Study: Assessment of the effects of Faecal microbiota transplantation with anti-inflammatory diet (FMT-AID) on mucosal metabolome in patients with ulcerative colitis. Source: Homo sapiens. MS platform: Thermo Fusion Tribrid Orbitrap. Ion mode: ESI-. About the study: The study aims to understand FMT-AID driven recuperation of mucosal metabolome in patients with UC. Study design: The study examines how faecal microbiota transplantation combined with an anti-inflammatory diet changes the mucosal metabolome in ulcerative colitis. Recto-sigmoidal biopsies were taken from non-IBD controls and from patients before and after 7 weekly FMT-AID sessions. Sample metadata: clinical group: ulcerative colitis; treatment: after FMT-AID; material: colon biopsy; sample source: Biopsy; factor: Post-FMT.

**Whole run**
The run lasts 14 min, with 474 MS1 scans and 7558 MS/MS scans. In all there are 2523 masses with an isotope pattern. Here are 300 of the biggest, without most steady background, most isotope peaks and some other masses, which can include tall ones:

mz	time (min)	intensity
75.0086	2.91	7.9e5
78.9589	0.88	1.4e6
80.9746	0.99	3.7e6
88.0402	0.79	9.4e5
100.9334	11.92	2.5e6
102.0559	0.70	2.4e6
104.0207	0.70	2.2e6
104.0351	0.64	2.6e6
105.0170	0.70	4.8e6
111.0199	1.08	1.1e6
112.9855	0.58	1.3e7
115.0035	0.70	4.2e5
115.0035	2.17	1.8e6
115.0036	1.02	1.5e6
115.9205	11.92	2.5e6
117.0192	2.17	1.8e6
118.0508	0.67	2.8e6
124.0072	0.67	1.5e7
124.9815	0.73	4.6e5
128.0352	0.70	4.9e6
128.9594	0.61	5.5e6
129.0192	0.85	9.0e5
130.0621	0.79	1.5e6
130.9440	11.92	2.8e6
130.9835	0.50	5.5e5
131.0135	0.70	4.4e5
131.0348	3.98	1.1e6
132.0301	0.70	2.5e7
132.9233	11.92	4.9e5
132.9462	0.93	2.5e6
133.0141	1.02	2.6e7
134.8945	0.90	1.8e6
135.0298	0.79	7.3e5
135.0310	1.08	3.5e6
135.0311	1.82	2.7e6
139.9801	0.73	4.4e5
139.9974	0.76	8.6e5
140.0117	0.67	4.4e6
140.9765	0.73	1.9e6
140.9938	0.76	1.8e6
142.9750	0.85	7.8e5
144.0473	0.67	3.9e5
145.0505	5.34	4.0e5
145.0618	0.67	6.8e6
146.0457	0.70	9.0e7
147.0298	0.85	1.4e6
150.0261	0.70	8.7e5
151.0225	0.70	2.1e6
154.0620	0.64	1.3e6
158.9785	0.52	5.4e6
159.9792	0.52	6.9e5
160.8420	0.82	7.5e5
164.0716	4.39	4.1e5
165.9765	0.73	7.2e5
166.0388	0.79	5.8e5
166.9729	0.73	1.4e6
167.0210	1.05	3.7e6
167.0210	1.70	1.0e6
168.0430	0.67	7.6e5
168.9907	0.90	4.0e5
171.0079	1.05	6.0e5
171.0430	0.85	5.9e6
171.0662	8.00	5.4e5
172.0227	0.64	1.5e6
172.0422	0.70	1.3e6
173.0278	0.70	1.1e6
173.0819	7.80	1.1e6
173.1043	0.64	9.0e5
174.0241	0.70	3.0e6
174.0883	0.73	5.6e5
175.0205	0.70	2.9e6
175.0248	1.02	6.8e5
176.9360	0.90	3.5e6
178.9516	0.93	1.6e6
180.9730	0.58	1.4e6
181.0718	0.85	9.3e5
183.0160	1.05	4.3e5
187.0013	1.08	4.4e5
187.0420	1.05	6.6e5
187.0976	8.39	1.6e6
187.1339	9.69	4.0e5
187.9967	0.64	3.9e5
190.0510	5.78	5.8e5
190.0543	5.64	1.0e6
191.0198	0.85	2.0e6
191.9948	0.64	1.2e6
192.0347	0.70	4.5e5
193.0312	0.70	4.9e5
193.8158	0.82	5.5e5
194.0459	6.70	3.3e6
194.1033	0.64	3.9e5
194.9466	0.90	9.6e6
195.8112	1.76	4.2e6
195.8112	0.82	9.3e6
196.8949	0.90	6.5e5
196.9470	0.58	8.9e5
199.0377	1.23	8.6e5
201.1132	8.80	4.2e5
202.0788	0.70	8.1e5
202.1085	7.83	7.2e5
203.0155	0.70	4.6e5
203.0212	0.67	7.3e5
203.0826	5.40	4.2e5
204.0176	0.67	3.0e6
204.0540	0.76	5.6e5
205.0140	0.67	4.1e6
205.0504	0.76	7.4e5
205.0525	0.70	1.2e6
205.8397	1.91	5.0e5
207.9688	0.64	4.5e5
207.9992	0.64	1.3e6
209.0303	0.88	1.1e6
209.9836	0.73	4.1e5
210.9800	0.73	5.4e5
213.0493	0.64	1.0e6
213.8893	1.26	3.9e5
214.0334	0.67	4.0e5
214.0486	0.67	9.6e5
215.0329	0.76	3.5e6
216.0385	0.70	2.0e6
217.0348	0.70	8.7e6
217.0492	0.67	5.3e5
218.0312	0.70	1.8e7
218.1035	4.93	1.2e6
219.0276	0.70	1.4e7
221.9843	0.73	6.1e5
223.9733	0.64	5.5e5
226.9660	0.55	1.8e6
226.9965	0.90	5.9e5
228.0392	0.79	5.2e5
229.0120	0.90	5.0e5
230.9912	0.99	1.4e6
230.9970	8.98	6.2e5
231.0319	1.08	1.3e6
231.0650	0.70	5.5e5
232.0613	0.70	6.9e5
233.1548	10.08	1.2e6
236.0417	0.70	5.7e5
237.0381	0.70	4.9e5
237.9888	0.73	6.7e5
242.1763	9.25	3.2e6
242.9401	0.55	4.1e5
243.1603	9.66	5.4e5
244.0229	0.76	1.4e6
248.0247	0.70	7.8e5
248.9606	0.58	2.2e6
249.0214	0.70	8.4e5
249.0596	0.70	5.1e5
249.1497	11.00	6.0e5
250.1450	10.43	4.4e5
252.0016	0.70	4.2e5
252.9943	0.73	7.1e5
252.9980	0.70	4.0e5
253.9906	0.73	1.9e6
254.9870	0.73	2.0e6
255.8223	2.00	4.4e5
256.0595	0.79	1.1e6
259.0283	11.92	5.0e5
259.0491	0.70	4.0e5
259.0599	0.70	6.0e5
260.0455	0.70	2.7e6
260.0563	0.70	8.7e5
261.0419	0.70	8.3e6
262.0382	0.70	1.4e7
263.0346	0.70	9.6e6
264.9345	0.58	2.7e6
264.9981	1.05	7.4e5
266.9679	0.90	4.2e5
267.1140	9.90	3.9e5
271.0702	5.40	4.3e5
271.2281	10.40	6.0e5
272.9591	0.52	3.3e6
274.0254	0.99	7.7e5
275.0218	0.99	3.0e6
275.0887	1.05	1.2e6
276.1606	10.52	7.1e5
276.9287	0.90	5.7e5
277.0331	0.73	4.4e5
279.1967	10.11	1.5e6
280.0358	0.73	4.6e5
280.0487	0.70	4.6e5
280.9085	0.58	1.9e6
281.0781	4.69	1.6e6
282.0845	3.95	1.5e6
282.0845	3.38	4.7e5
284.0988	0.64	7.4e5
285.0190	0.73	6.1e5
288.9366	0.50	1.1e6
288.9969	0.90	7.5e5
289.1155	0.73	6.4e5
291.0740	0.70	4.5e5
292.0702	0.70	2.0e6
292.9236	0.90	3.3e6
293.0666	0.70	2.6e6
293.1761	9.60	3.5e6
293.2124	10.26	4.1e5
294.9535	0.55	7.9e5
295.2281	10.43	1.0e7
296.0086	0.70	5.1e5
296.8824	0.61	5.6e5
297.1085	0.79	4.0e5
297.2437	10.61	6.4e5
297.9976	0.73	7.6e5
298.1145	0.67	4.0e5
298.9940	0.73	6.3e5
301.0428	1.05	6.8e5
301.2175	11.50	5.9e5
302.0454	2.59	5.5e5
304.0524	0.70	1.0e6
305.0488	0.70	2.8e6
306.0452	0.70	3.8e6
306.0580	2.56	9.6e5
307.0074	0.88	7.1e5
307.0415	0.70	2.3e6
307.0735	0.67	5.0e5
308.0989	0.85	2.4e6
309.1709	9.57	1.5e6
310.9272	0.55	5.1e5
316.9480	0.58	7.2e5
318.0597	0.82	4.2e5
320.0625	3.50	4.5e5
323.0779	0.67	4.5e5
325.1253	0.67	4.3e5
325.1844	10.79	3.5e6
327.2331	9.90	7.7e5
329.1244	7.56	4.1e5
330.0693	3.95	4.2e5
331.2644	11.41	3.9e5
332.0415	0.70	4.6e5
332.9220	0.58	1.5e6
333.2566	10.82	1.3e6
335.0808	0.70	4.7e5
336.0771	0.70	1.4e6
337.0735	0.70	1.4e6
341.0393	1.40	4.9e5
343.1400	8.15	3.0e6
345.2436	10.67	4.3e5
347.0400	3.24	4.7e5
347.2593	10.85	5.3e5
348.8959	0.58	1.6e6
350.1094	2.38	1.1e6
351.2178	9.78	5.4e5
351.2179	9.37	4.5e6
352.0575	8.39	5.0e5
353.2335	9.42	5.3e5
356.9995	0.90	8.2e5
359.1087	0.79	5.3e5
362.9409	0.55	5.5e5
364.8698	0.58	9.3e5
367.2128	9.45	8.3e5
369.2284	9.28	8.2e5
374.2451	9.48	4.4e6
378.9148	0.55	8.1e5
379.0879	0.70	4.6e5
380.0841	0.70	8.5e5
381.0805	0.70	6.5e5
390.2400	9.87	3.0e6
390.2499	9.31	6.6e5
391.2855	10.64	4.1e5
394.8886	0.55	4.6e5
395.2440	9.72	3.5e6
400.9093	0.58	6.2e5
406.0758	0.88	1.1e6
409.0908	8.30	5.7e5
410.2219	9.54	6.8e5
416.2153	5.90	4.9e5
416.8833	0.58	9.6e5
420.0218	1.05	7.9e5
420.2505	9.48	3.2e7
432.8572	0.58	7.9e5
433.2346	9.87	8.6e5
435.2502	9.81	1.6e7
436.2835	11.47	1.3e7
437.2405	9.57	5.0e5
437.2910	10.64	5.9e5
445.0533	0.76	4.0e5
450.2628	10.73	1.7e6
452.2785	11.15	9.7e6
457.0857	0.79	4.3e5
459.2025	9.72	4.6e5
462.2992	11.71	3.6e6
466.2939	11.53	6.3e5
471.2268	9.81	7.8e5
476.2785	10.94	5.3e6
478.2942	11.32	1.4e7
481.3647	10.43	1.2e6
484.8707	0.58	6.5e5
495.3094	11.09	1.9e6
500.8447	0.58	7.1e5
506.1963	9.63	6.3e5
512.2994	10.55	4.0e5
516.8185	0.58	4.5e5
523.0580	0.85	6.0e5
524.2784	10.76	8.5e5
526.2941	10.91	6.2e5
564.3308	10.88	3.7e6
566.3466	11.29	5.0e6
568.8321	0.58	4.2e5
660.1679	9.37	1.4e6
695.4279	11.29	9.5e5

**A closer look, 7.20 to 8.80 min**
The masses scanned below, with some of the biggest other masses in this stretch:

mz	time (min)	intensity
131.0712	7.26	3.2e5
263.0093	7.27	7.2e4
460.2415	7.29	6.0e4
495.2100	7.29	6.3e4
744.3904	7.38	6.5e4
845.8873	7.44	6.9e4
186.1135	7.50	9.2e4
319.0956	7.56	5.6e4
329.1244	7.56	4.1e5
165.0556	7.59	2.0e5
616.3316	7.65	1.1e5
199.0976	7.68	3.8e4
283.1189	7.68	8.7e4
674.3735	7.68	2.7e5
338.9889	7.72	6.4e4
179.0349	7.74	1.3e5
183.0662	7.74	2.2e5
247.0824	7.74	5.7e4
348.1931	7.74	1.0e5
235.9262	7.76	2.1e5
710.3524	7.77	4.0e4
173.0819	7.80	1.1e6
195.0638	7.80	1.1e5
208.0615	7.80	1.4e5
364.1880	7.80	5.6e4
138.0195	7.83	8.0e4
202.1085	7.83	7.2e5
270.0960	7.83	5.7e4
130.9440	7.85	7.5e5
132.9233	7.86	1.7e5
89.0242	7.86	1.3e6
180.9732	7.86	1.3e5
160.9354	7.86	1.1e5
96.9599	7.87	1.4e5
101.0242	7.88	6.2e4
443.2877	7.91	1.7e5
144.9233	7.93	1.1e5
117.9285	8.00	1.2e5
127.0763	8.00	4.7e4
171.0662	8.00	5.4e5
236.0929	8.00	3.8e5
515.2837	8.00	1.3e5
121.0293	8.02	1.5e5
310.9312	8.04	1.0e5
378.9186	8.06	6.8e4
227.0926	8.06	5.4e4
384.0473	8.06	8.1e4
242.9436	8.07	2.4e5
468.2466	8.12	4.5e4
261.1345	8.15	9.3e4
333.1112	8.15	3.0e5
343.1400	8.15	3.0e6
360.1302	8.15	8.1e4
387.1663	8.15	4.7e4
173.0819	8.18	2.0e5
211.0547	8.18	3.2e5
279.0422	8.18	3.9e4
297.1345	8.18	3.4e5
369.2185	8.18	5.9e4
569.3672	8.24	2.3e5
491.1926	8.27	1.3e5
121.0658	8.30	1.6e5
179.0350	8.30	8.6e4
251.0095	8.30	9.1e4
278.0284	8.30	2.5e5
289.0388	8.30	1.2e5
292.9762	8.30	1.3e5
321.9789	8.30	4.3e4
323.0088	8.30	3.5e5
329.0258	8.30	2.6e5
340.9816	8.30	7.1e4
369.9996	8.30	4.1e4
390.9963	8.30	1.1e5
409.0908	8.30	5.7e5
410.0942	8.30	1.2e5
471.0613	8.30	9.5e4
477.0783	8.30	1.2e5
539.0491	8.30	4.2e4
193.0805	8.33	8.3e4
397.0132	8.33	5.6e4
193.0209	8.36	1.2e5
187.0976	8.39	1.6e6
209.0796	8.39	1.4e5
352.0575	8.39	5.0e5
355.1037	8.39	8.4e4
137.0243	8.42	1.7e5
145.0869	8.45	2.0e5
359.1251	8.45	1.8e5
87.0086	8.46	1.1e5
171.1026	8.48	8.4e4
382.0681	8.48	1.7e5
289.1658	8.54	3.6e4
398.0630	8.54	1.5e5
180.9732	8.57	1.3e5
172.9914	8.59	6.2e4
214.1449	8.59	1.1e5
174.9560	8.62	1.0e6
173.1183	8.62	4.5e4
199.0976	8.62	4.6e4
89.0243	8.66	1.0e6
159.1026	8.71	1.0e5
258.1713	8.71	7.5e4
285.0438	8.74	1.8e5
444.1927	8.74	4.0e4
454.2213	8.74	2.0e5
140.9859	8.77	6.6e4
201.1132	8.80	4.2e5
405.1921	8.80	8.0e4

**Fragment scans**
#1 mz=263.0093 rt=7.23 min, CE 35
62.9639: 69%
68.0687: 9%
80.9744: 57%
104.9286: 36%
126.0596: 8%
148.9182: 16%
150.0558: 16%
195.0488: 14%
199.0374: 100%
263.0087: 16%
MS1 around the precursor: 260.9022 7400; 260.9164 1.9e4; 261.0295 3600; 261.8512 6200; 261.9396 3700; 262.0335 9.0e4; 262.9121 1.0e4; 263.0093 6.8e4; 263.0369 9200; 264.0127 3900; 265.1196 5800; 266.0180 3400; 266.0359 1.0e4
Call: Formula candidates: C5H13O8P2-, score 0.89. The first would be C5H14O8P2 as [M-H]-.

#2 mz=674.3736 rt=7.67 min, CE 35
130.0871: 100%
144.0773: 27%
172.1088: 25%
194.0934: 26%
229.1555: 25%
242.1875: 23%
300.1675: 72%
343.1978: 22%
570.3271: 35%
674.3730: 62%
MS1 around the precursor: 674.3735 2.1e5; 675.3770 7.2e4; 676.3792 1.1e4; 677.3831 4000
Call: Composition C29H52N7O11-; not identified further. Confidence 0.96. Likely class: Polypeptides.

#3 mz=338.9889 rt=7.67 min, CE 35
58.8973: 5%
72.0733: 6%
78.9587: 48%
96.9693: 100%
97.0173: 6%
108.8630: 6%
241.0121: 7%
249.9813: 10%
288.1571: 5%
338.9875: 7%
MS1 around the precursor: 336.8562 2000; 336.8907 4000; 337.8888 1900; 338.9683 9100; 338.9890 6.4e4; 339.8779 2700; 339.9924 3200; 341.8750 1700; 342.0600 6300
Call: [M-H]- of C6H14O12P2; a weak lead is Glucose-1,6-diphosphate, O=P(O)(O)OCC1OC(OP(=O)(O)O)C(O)C(O)C1O or something close to it. This scan alone may not settle the call. Confidence 0.62.

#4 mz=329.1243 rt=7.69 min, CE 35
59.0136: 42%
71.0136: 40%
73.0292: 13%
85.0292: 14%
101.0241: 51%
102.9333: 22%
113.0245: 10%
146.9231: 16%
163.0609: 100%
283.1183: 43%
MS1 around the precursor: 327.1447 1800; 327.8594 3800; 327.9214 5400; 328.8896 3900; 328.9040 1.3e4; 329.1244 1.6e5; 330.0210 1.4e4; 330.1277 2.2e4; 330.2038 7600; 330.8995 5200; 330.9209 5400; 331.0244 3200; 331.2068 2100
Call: Peaks explained: 283.1183 C14H19O6-, 163.0609 C6H11O5-, 101.0241 C4H5O3-, 85.0292 C4H5O2-, 71.0136 C3H3O2-, 59.0136 C2H3O2-. Composition C15H21O8-; not identified further. Confidence 1.00.

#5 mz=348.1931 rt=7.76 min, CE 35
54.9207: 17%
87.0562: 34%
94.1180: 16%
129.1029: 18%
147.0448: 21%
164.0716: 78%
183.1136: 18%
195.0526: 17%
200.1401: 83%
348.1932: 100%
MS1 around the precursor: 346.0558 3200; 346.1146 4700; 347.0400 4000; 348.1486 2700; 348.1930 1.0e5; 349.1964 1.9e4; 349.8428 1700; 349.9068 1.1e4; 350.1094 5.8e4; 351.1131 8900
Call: Assigned product ions: 200.1401 C9H18N3O2-, 164.0716 C9H10NO2-. Composition C18H26N3O4-; not identified further. Confidence 1.00.

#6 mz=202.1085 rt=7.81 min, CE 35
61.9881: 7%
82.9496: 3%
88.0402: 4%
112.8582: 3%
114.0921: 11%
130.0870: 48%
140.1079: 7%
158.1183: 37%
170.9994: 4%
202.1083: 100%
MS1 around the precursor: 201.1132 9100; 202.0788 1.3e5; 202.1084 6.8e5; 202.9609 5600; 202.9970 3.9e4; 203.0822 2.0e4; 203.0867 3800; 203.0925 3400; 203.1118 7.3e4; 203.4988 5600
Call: Fragment formulas: 158.1183 C8H16NO2-, 140.1079 C8H14NO-, 130.0870 C6H12NO2-, 114.0921 C6H12NO-. Composition C9H16NO4-; not identified further. Confidence 1.00.

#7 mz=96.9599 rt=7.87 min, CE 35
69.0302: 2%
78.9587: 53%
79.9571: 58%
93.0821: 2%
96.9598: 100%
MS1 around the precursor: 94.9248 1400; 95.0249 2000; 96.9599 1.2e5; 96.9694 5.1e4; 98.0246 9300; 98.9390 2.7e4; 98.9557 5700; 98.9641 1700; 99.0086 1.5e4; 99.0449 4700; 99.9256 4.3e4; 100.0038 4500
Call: Reads as inorganic or metal-containing ion. Confidence 0.65.

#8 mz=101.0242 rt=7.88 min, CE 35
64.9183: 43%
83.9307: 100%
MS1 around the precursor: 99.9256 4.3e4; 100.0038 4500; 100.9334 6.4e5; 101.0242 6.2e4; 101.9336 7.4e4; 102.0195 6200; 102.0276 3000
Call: Best ion formula, uncertain: C4H5O3-. May be an in-source fragment. The spectrum may be mixed.

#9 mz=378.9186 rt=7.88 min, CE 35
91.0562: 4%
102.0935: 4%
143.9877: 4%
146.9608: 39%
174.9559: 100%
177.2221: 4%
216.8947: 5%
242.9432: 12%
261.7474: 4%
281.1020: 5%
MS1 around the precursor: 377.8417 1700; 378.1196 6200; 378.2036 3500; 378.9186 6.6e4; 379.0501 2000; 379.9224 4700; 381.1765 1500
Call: Reads as inorganic or metal-containing ion. Confidence 0.80.

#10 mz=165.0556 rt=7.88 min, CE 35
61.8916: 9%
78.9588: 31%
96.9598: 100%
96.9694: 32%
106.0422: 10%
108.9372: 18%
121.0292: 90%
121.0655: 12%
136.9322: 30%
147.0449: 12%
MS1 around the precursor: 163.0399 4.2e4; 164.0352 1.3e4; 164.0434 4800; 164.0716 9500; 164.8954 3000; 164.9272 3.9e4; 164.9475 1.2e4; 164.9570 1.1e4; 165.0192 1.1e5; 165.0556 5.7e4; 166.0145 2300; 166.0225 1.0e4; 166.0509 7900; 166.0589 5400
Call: Peaks explained: 147.0449 C9H7O2-, 121.0655 C8H9O-, 121.0292 C7H5O2-. Composition C9H9O3-; not identified further. Some main peaks are unassigned, so the spectrum may be mixed. The spectrum may be mixed.

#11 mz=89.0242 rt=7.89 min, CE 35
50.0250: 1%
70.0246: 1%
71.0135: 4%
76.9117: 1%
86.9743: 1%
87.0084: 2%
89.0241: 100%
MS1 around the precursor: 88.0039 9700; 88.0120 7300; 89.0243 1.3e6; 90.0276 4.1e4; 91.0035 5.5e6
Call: Losses from the precursor: H2O to 71.0135. Ion C3H5O3-, likely [M-H]- of C3H6O3; structure open.

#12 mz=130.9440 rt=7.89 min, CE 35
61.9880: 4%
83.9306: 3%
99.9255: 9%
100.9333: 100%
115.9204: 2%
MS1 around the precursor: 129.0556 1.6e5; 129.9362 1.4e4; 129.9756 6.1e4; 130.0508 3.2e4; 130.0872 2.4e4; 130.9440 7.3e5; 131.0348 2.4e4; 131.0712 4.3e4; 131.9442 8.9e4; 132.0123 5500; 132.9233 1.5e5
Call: Reads as inorganic or metal-containing ion. Confidence 0.80.

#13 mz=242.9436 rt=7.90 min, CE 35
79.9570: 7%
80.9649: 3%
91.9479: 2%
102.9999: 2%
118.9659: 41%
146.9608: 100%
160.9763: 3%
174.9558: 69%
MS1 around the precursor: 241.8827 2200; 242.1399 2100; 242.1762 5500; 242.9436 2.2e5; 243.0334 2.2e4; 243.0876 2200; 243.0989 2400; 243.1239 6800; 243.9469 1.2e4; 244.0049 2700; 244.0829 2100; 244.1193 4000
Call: Reads as inorganic or metal-containing ion. This scan alone may not settle the call. Confidence 0.78.

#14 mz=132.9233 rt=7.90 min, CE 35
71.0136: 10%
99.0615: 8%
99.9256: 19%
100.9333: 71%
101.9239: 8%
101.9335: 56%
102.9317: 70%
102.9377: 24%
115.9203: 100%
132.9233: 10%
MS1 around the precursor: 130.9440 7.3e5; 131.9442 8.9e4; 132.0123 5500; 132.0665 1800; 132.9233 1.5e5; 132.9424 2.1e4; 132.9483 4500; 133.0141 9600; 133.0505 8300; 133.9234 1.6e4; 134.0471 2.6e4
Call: Reads as inorganic or metal-containing ion. Confidence 0.80.

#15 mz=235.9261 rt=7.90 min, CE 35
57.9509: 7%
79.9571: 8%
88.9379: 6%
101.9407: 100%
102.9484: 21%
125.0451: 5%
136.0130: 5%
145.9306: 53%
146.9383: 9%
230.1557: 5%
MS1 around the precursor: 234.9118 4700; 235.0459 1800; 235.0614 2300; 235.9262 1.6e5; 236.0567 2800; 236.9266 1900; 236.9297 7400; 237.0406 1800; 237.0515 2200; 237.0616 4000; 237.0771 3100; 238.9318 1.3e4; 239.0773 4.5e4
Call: Reads as inorganic or metal-containing ion. Confidence 0.80.

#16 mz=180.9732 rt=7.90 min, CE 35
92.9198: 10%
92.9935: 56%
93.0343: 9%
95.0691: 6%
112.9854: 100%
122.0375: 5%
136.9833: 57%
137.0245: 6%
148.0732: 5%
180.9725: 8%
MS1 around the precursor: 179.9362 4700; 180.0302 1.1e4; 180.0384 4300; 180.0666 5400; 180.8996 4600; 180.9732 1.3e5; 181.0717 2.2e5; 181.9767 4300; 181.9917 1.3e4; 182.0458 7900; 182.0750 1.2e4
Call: Losses from the precursor: CO2 to 136.9833. Likely Trifluoroacetic acid, O=C(O)C(F)(F)F (C2HF3O2, [M-H+HCOONa]-). This ion alone may not settle the call. Confidence 0.73. The spectrum may be mixed.

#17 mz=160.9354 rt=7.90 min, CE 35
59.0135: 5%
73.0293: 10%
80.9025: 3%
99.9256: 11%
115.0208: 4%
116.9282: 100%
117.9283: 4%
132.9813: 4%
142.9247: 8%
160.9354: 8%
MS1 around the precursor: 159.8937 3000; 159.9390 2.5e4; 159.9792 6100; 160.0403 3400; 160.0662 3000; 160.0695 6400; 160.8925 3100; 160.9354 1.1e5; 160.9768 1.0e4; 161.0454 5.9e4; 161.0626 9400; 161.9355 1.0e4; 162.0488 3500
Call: Reads as inorganic or metal-containing ion. Confidence 0.80.

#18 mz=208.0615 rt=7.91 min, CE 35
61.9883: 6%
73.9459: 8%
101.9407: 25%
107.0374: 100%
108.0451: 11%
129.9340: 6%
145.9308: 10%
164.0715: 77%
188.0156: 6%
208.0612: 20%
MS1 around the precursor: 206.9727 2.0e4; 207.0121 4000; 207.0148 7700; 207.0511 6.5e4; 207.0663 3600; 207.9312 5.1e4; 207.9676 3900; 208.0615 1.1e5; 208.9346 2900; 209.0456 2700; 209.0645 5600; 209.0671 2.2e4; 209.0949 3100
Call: Losses from the precursor: CO2 to 164.0715. Assigned product ions: 164.0715 C9H10NO2-, 108.0451 C6H6NO-. Tentatively 2-hydroxy-5-(propanoylamino)benzoic acid, CCC(=O)Nc1ccc(O)c(C(=O)O)c1 (C10H11NO4, [M-H]-). Confidence 0.66.
Possible structures for C10H11NO4 [M-H]- (probability): 2-hydroxy-5-(propanoylamino)benzoic acid, CCC(=O)Nc1ccc(O)c(C(=O)O)c1 (0.66); not listed (0.34)

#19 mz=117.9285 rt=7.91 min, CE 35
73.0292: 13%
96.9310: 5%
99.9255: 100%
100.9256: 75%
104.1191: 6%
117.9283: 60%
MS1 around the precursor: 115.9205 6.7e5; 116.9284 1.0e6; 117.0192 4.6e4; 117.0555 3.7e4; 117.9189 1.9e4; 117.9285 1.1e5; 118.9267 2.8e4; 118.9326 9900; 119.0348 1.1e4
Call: Reads as inorganic or metal-containing ion. Confidence 0.80.

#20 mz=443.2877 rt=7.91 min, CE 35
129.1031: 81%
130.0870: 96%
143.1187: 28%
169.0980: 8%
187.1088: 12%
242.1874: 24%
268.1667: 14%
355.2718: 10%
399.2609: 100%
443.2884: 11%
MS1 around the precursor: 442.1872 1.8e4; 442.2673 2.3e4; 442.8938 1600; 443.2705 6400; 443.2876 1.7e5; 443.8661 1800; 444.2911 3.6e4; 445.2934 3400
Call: Assigned product ions: 399.2609 C19H35N4O5-, 130.0870 C6H12NO2-, 129.1031 C6H13N2O-. Ion C21H39N4O6-, likely [M-H]- of C21H40N4O6; structure open. Confidence 0.98.

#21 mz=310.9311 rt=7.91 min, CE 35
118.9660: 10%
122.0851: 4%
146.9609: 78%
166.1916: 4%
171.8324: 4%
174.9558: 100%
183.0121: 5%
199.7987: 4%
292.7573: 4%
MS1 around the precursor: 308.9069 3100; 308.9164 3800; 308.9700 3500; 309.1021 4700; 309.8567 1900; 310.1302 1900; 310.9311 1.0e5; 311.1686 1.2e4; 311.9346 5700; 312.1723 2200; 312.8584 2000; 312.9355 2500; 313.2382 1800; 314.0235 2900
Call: Reads as inorganic or metal-containing ion. Confidence 0.80.

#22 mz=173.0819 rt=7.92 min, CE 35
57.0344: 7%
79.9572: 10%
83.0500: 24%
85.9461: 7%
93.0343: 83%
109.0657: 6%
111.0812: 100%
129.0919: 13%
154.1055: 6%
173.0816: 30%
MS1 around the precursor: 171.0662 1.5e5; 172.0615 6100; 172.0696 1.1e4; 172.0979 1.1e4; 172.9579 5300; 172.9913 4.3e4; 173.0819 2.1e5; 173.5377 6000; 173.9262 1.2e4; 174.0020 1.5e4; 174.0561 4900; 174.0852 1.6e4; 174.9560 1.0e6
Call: Losses from the precursor: CO2 to 129.0919. Assigned product ions: 111.0812 C7H11O-, 93.0343 C6H5O-, 83.0500 C5H7O-. Likely Suberic acid, O=C(O)CCCCCCC(=O)O (C8H14O4, [M-H]-). Confidence 0.79. Likely class: Fatty Acyls.
Possible structures for C8H14O4 [M-H]- (probability): Suberic acid, O=C(O)CCCCCCC(=O)O (0.79); not listed (0.21)

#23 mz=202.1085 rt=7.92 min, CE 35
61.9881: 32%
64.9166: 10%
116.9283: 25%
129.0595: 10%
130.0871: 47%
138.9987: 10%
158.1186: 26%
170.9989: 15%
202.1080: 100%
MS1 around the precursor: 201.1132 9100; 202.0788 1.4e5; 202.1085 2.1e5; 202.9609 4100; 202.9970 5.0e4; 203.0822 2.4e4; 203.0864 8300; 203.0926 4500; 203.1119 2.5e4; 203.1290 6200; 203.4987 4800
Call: Losses from the precursor: CO2 to 158.1186. Composition C9H16NO4-; not identified further. This scan alone may not settle the call. Confidence 0.95.

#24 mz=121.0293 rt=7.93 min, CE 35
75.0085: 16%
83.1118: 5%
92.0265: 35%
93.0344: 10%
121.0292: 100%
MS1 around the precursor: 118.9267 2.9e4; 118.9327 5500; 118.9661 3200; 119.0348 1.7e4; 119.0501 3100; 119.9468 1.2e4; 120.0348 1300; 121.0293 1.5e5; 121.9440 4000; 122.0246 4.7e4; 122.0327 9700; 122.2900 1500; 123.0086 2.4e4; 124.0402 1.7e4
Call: Losses from the precursor: CO to 93.0344. [M-H]- of C7H6O2; a weak lead is 4-hydroxybenzaldehyde, O=Cc1ccc(O)cc1 or something close to it. Confidence 0.64. Likely class: Organooxygen compounds.
Possible structures for C7H6O2 [M-H]- (probability): 4-hydroxybenzaldehyde, O=Cc1ccc(O)cc1 (0.50); 3-Hydroxybenzaldehyde, O=Cc1cccc(O)c1 (0.18); 3-(hydroxymethylidene)cyclopenta-1,4-diene-1-carbaldehyde, O=CC1=CC(=CO)C=C1 (0.04); not listed (0.28)

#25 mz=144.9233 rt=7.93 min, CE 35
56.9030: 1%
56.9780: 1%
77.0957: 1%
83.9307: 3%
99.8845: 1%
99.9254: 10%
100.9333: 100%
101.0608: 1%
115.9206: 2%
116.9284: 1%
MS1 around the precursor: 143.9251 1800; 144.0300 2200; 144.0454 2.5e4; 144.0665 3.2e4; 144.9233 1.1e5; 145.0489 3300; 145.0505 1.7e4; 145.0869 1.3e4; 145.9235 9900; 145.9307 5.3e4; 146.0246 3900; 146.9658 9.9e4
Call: Reads as inorganic or metal-containing ion. Confidence 0.80.

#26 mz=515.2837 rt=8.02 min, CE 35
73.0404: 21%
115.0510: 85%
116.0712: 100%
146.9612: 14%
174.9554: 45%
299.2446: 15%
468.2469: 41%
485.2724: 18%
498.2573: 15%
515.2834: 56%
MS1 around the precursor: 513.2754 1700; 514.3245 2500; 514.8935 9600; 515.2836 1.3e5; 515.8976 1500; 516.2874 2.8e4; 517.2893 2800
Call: Fragments: 498.2573 C22H36N5O8-, 485.2724 C21H37N6O7-, 299.2446 C15H31N4O2-, 116.0712 C5H10NO2-, 115.0510 C4H7N2O2-, 73.0404 C2H5N2O-. Composition C22H39N6O8-; not identified further. Confidence 0.99. Likely class: Carboxylic acids and derivatives.

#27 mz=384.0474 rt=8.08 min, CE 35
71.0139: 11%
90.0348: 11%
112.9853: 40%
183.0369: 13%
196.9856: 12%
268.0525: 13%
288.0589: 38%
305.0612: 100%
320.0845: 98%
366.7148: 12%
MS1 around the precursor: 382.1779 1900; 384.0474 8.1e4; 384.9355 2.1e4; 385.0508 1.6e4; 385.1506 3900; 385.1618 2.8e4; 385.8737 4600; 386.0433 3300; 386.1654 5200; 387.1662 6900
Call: Not annotated.

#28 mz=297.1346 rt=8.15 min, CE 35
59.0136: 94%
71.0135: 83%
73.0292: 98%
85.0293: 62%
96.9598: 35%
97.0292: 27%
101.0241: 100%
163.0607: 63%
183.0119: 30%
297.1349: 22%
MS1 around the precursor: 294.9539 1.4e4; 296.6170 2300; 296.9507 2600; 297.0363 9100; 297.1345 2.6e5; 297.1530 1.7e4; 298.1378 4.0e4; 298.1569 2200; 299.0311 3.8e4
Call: Peaks explained: 101.0241 C4H5O3-, 73.0292 C3H5O2-. Composition C15H21O6-; not identified further. Confidence 1.00.

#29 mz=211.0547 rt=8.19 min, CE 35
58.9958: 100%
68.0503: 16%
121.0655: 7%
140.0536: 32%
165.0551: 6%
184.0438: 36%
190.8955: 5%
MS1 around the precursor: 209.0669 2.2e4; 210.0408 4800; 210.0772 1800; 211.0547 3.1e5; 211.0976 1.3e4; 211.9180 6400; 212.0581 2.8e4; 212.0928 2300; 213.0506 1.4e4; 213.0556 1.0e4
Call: Assigned ions: 184.0438 C8H10NO2S-, 58.9958 C2H3S-. Ion C9H11N2O2S-, likely [M-H]- of C9H12N2O2S; structure open. Confidence 0.97. Likely class: Carboxylic acids and derivatives.

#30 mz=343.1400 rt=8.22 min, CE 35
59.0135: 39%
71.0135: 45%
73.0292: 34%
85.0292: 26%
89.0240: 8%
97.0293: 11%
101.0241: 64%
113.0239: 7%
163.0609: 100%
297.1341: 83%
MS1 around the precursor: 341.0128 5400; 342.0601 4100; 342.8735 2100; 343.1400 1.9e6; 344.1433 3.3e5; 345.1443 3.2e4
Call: Appears at about the same time as scan 28, and the two masses fit one molecule, C15H22O6, as [M-H]- there and [M+HCOO]- here. So this ion is probably C16H23O8-.

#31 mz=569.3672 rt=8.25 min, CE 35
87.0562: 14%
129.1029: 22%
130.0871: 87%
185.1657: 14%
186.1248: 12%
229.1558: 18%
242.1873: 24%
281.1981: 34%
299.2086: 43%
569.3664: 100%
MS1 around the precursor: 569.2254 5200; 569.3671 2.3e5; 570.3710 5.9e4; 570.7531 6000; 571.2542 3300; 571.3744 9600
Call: Peaks explained: 299.2086 C14H27N4O3-, 281.1981 C14H25N4O2-, 130.0871 C6H12NO2-. Ion C27H49N6O7-, likely [M-H]- of C27H50N6O7; structure open. Confidence 0.99.

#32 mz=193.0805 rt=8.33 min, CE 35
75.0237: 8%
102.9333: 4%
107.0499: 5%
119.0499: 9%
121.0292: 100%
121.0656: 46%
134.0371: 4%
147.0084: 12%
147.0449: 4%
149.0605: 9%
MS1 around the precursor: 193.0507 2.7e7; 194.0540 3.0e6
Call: No annotation. The spectrum may be mixed.

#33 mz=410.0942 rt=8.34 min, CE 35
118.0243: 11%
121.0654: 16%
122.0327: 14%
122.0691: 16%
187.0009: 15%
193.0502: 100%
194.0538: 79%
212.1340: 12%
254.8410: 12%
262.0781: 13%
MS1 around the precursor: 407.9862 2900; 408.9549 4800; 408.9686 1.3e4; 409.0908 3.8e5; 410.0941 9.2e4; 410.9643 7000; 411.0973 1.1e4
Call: Not annotated.

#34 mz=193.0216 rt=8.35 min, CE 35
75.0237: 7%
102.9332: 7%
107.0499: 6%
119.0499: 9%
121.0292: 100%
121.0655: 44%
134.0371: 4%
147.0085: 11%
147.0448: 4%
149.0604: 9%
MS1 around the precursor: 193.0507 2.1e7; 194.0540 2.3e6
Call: Not annotated. The spectrum may be mixed.

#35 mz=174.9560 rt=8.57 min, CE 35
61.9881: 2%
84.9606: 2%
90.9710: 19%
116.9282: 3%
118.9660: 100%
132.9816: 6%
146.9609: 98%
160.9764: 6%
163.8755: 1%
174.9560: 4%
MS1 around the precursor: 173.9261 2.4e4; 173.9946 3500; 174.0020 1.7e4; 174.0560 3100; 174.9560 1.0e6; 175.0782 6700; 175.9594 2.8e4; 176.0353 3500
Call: Reads as calcium adduct ion (CaC3H3O6-). Confidence 0.89.

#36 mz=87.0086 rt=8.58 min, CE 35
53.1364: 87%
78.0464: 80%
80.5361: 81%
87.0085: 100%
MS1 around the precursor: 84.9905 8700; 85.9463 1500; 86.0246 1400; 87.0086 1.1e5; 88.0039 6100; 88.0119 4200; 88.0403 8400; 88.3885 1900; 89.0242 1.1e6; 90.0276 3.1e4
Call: Composition C3H3O3-; not identified further. May be an in-source fragment. Some main peaks are unassigned, so the spectrum may be mixed.

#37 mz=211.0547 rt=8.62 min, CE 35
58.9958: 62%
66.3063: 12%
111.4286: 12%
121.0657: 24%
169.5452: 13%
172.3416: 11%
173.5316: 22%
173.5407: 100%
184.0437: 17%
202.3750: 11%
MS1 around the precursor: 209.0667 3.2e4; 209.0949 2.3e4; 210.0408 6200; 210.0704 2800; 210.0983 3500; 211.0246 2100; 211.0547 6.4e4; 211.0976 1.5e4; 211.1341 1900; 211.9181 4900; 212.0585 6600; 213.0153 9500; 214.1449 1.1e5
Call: Losses from the precursor: HCN to 184.0437. Peaks explained: 184.0437 C8H10NO2S-, 121.0657 C8H9O-, 58.9958 C2H3S-. Ion C9H11N2O2S-, likely [M-H]- of C9H12N2O2S; structure open. Some main peaks are unassigned, so the spectrum may be mixed.

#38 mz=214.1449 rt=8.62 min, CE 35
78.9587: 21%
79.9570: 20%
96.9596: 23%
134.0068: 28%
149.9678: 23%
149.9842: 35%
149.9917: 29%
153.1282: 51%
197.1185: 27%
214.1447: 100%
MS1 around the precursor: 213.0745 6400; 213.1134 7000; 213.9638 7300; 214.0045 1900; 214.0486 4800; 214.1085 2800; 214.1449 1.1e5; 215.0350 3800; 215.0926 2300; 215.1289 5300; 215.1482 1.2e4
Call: Losses from the precursor: NH3 to 197.1185. Ion C11H20NO3-, likely [M-H]- of C11H21NO3; structure open. Some main peaks are unassigned, so the spectrum may be mixed.

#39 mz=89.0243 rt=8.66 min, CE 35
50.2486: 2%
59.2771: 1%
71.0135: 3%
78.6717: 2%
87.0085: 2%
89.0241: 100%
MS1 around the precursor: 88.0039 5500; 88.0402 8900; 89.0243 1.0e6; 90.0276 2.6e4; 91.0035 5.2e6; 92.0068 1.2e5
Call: Losses from the precursor: H2O to 71.0135. Ion C3H5O3-, likely [M-H]- of C3H6O3; structure open.

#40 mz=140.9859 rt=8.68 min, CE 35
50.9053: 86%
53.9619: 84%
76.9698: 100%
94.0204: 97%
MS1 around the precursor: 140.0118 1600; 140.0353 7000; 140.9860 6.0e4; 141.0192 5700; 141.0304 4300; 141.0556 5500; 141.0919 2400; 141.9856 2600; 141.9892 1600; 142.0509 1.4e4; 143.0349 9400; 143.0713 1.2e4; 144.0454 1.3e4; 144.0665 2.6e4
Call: Reads as inorganic or metal-containing ion. Confidence 0.65.

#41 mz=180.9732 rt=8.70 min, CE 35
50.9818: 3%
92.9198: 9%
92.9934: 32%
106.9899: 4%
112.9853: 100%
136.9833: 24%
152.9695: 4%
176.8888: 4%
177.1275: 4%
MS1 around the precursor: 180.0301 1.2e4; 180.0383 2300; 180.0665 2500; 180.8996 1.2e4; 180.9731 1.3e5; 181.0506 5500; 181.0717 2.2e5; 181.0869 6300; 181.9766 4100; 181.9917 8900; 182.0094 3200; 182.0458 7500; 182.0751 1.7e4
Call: Likely Trifluoroacetic acid, O=C(O)C(F)(F)F (C2HF3O2, [M-H+HCOONa]-). This ion alone may not settle the call. Confidence 0.72. The spectrum may be mixed.

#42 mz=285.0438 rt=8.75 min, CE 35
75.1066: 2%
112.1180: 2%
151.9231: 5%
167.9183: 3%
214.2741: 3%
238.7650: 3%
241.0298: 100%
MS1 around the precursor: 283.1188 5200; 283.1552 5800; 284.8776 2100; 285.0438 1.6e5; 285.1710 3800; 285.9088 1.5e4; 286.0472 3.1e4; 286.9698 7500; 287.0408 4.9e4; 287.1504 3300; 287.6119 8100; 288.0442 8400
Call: [M-H]- of C15H11ClN2O2; probably Oxazepam, O=C1Nc2ccc(Cl)cc2C(c2ccccc2)=NC1O or a near isomer. Confidence 0.78.
Possible structures for C15H11ClN2O2 [M-H]- (probability): Oxazepam, O=C1Nc2ccc(Cl)cc2C(c2ccccc2)=NC1O (0.30); not listed (0.70)

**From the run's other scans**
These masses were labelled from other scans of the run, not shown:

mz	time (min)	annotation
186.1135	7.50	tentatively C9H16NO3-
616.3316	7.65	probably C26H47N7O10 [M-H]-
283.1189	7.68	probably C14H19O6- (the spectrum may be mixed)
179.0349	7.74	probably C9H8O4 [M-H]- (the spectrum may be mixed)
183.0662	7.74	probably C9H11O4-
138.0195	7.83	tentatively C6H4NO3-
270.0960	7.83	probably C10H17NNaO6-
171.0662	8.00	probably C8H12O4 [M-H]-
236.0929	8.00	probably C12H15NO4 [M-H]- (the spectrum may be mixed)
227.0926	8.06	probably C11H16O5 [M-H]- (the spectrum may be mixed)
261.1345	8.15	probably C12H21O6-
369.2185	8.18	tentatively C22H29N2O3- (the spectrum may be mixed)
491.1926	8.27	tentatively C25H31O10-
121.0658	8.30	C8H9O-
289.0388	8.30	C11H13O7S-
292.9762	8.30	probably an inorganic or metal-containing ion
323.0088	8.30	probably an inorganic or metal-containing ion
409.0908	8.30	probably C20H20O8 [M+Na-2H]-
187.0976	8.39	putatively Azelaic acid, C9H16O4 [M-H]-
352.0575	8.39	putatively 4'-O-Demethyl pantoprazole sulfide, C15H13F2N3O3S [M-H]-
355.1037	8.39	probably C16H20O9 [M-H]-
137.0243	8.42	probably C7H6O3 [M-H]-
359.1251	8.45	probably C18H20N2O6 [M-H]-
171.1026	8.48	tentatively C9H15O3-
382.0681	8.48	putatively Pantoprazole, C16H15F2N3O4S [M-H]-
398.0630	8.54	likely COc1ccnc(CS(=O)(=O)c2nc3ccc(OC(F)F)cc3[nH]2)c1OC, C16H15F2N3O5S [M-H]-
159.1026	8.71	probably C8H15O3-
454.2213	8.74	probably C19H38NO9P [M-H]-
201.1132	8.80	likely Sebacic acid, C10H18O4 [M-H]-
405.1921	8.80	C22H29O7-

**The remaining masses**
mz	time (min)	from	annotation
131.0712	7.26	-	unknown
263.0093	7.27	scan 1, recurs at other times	unknown (perhaps background, or a peak's tail)
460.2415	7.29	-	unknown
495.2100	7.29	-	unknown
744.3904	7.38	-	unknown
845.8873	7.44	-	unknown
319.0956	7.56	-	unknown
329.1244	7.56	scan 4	C15H21O8-
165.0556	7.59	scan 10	probably C9H9O3- (the spectrum may be mixed)
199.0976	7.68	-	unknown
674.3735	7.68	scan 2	C29H52N7O11-
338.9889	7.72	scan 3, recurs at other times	tentatively Glucose-1,6-diphosphate or an isomer, C6H14O12P2 [M-H]- (perhaps background, or a peak's tail)
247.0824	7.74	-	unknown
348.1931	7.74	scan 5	C18H26N3O4-
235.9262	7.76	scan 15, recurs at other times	probably an inorganic or metal-containing ion (perhaps background, or a peak's tail)
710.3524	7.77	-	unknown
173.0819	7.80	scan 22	likely Suberic acid, C8H14O4 [M-H]-
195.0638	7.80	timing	probably [M+Na-2H]- of the molecule that gives 173.0819 (likely Suberic acid)
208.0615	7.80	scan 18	tentatively 2-hydroxy-5-(propanoylamino)benzoic acid, C10H11NO4 [M-H]-
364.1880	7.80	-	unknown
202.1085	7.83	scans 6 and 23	C9H16NO4-
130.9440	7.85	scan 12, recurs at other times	probably an inorganic or metal-containing ion (perhaps background, or a peak's tail)
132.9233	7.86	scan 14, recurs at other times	probably an inorganic or metal-containing ion (perhaps background, or a peak's tail)
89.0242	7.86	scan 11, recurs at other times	probably C3H6O3 [M-H]- (perhaps background, or a peak's tail)
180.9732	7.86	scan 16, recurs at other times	likely Trifluoroacetic acid, C2HF3O2 [M-H+HCOONa]- (the spectrum may be mixed), usually a lab contaminant (perhaps background, or a peak's tail)
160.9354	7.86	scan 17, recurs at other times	probably an inorganic or metal-containing ion (perhaps background, or a peak's tail)
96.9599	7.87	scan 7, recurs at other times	probably an inorganic or metal-containing ion (perhaps background, or a peak's tail)
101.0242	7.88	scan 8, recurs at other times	tentatively C4H5O3- (the spectrum may be mixed) (perhaps background, or a peak's tail)
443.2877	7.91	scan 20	probably C21H40N4O6 [M-H]-
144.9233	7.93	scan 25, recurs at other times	probably an inorganic or metal-containing ion (perhaps background, or a peak's tail)
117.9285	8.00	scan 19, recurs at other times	probably an inorganic or metal-containing ion (perhaps background, or a peak's tail)
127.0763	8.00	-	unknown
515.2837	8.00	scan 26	C22H39N6O8-
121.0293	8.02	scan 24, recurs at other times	tentatively 4-hydroxybenzaldehyde or an isomer, C7H6O2 [M-H]- (perhaps background, or a peak's tail)
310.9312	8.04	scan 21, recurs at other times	probably an inorganic or metal-containing ion (perhaps background, or a peak's tail)
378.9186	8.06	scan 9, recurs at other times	probably an inorganic or metal-containing ion (perhaps background, or a peak's tail)
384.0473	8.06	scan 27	unknown
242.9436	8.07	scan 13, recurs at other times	probably an inorganic or metal-containing ion (perhaps background, or a peak's tail)
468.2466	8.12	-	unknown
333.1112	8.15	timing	probably [M+Cl]- of the molecule that gives 343.1400 (C15H22O6)
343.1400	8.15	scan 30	probably C15H22O6 [M+HCOO]-
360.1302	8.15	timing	probably [M+NO3]- of the molecule that gives 343.1400 (C15H22O6)
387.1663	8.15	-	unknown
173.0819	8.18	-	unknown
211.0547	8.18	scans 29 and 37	probably C9H12N2O2S [M-H]-
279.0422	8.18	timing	probably [M-H+HCOONa]- of the molecule that gives 211.0547 (C9H12N2O2S)
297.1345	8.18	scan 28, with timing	probably [M-H]- of the molecule that gives 343.1400 (C15H22O6)
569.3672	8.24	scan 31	probably C27H50N6O7 [M-H]-
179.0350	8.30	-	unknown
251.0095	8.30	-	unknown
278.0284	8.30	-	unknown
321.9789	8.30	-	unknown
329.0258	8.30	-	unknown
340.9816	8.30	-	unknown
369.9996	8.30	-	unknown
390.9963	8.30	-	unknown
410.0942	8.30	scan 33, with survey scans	probably an isotope peak of 409.0908
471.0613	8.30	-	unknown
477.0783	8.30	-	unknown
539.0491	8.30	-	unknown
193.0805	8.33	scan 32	unknown
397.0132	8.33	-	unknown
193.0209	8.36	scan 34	unknown
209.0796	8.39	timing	probably [M+Na-2H]- of the molecule that gives 187.0976 (putatively Azelaic acid)
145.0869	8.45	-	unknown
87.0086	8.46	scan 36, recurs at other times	probably C3H3O3- (the spectrum may be mixed) (perhaps background, or a peak's tail)
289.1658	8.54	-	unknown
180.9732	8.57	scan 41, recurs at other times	likely Trifluoroacetic acid, C2HF3O2 [M-H+HCOONa]- (the spectrum may be mixed), usually a lab contaminant (perhaps background, or a peak's tail)
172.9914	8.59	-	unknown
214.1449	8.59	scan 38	probably C11H21NO3 [M-H]- (the spectrum may be mixed)
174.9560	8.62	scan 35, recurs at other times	probably a calcium adduct ion (perhaps background, or a peak's tail)
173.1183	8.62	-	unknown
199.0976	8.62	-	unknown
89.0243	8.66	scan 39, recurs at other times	probably C3H6O3 [M-H]- (perhaps background, or a peak's tail)
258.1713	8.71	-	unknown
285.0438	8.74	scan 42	likely Oxazepam or an isomer, C15H11ClN2O2 [M-H]-
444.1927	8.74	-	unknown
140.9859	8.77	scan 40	probably an inorganic or metal-containing ion

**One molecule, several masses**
- At 7.80 min, 2 masses probably come from one molecule, likely Suberic acid (C8H14O4): 173.0819 [M-H]- and 195.0638 [M+Na-2H]-.
- At 8.15 min, 4 masses probably come from one molecule, C15H22O6: 343.1400 [M+HCOO]-, 297.1345 [M-H]-, 333.1112 [M+Cl]- and 360.1302 [M+NO3]-.
- At 8.18 min, 2 masses probably come from one molecule, C9H12N2O2S: 211.0547 [M-H]- and 279.0422 [M-H+HCOONa]-.
- At 8.39 min, 2 masses probably come from one molecule, putatively Azelaic acid (C9H16O4): 187.0976 [M-H]- and 209.0796 [M+Na-2H]-.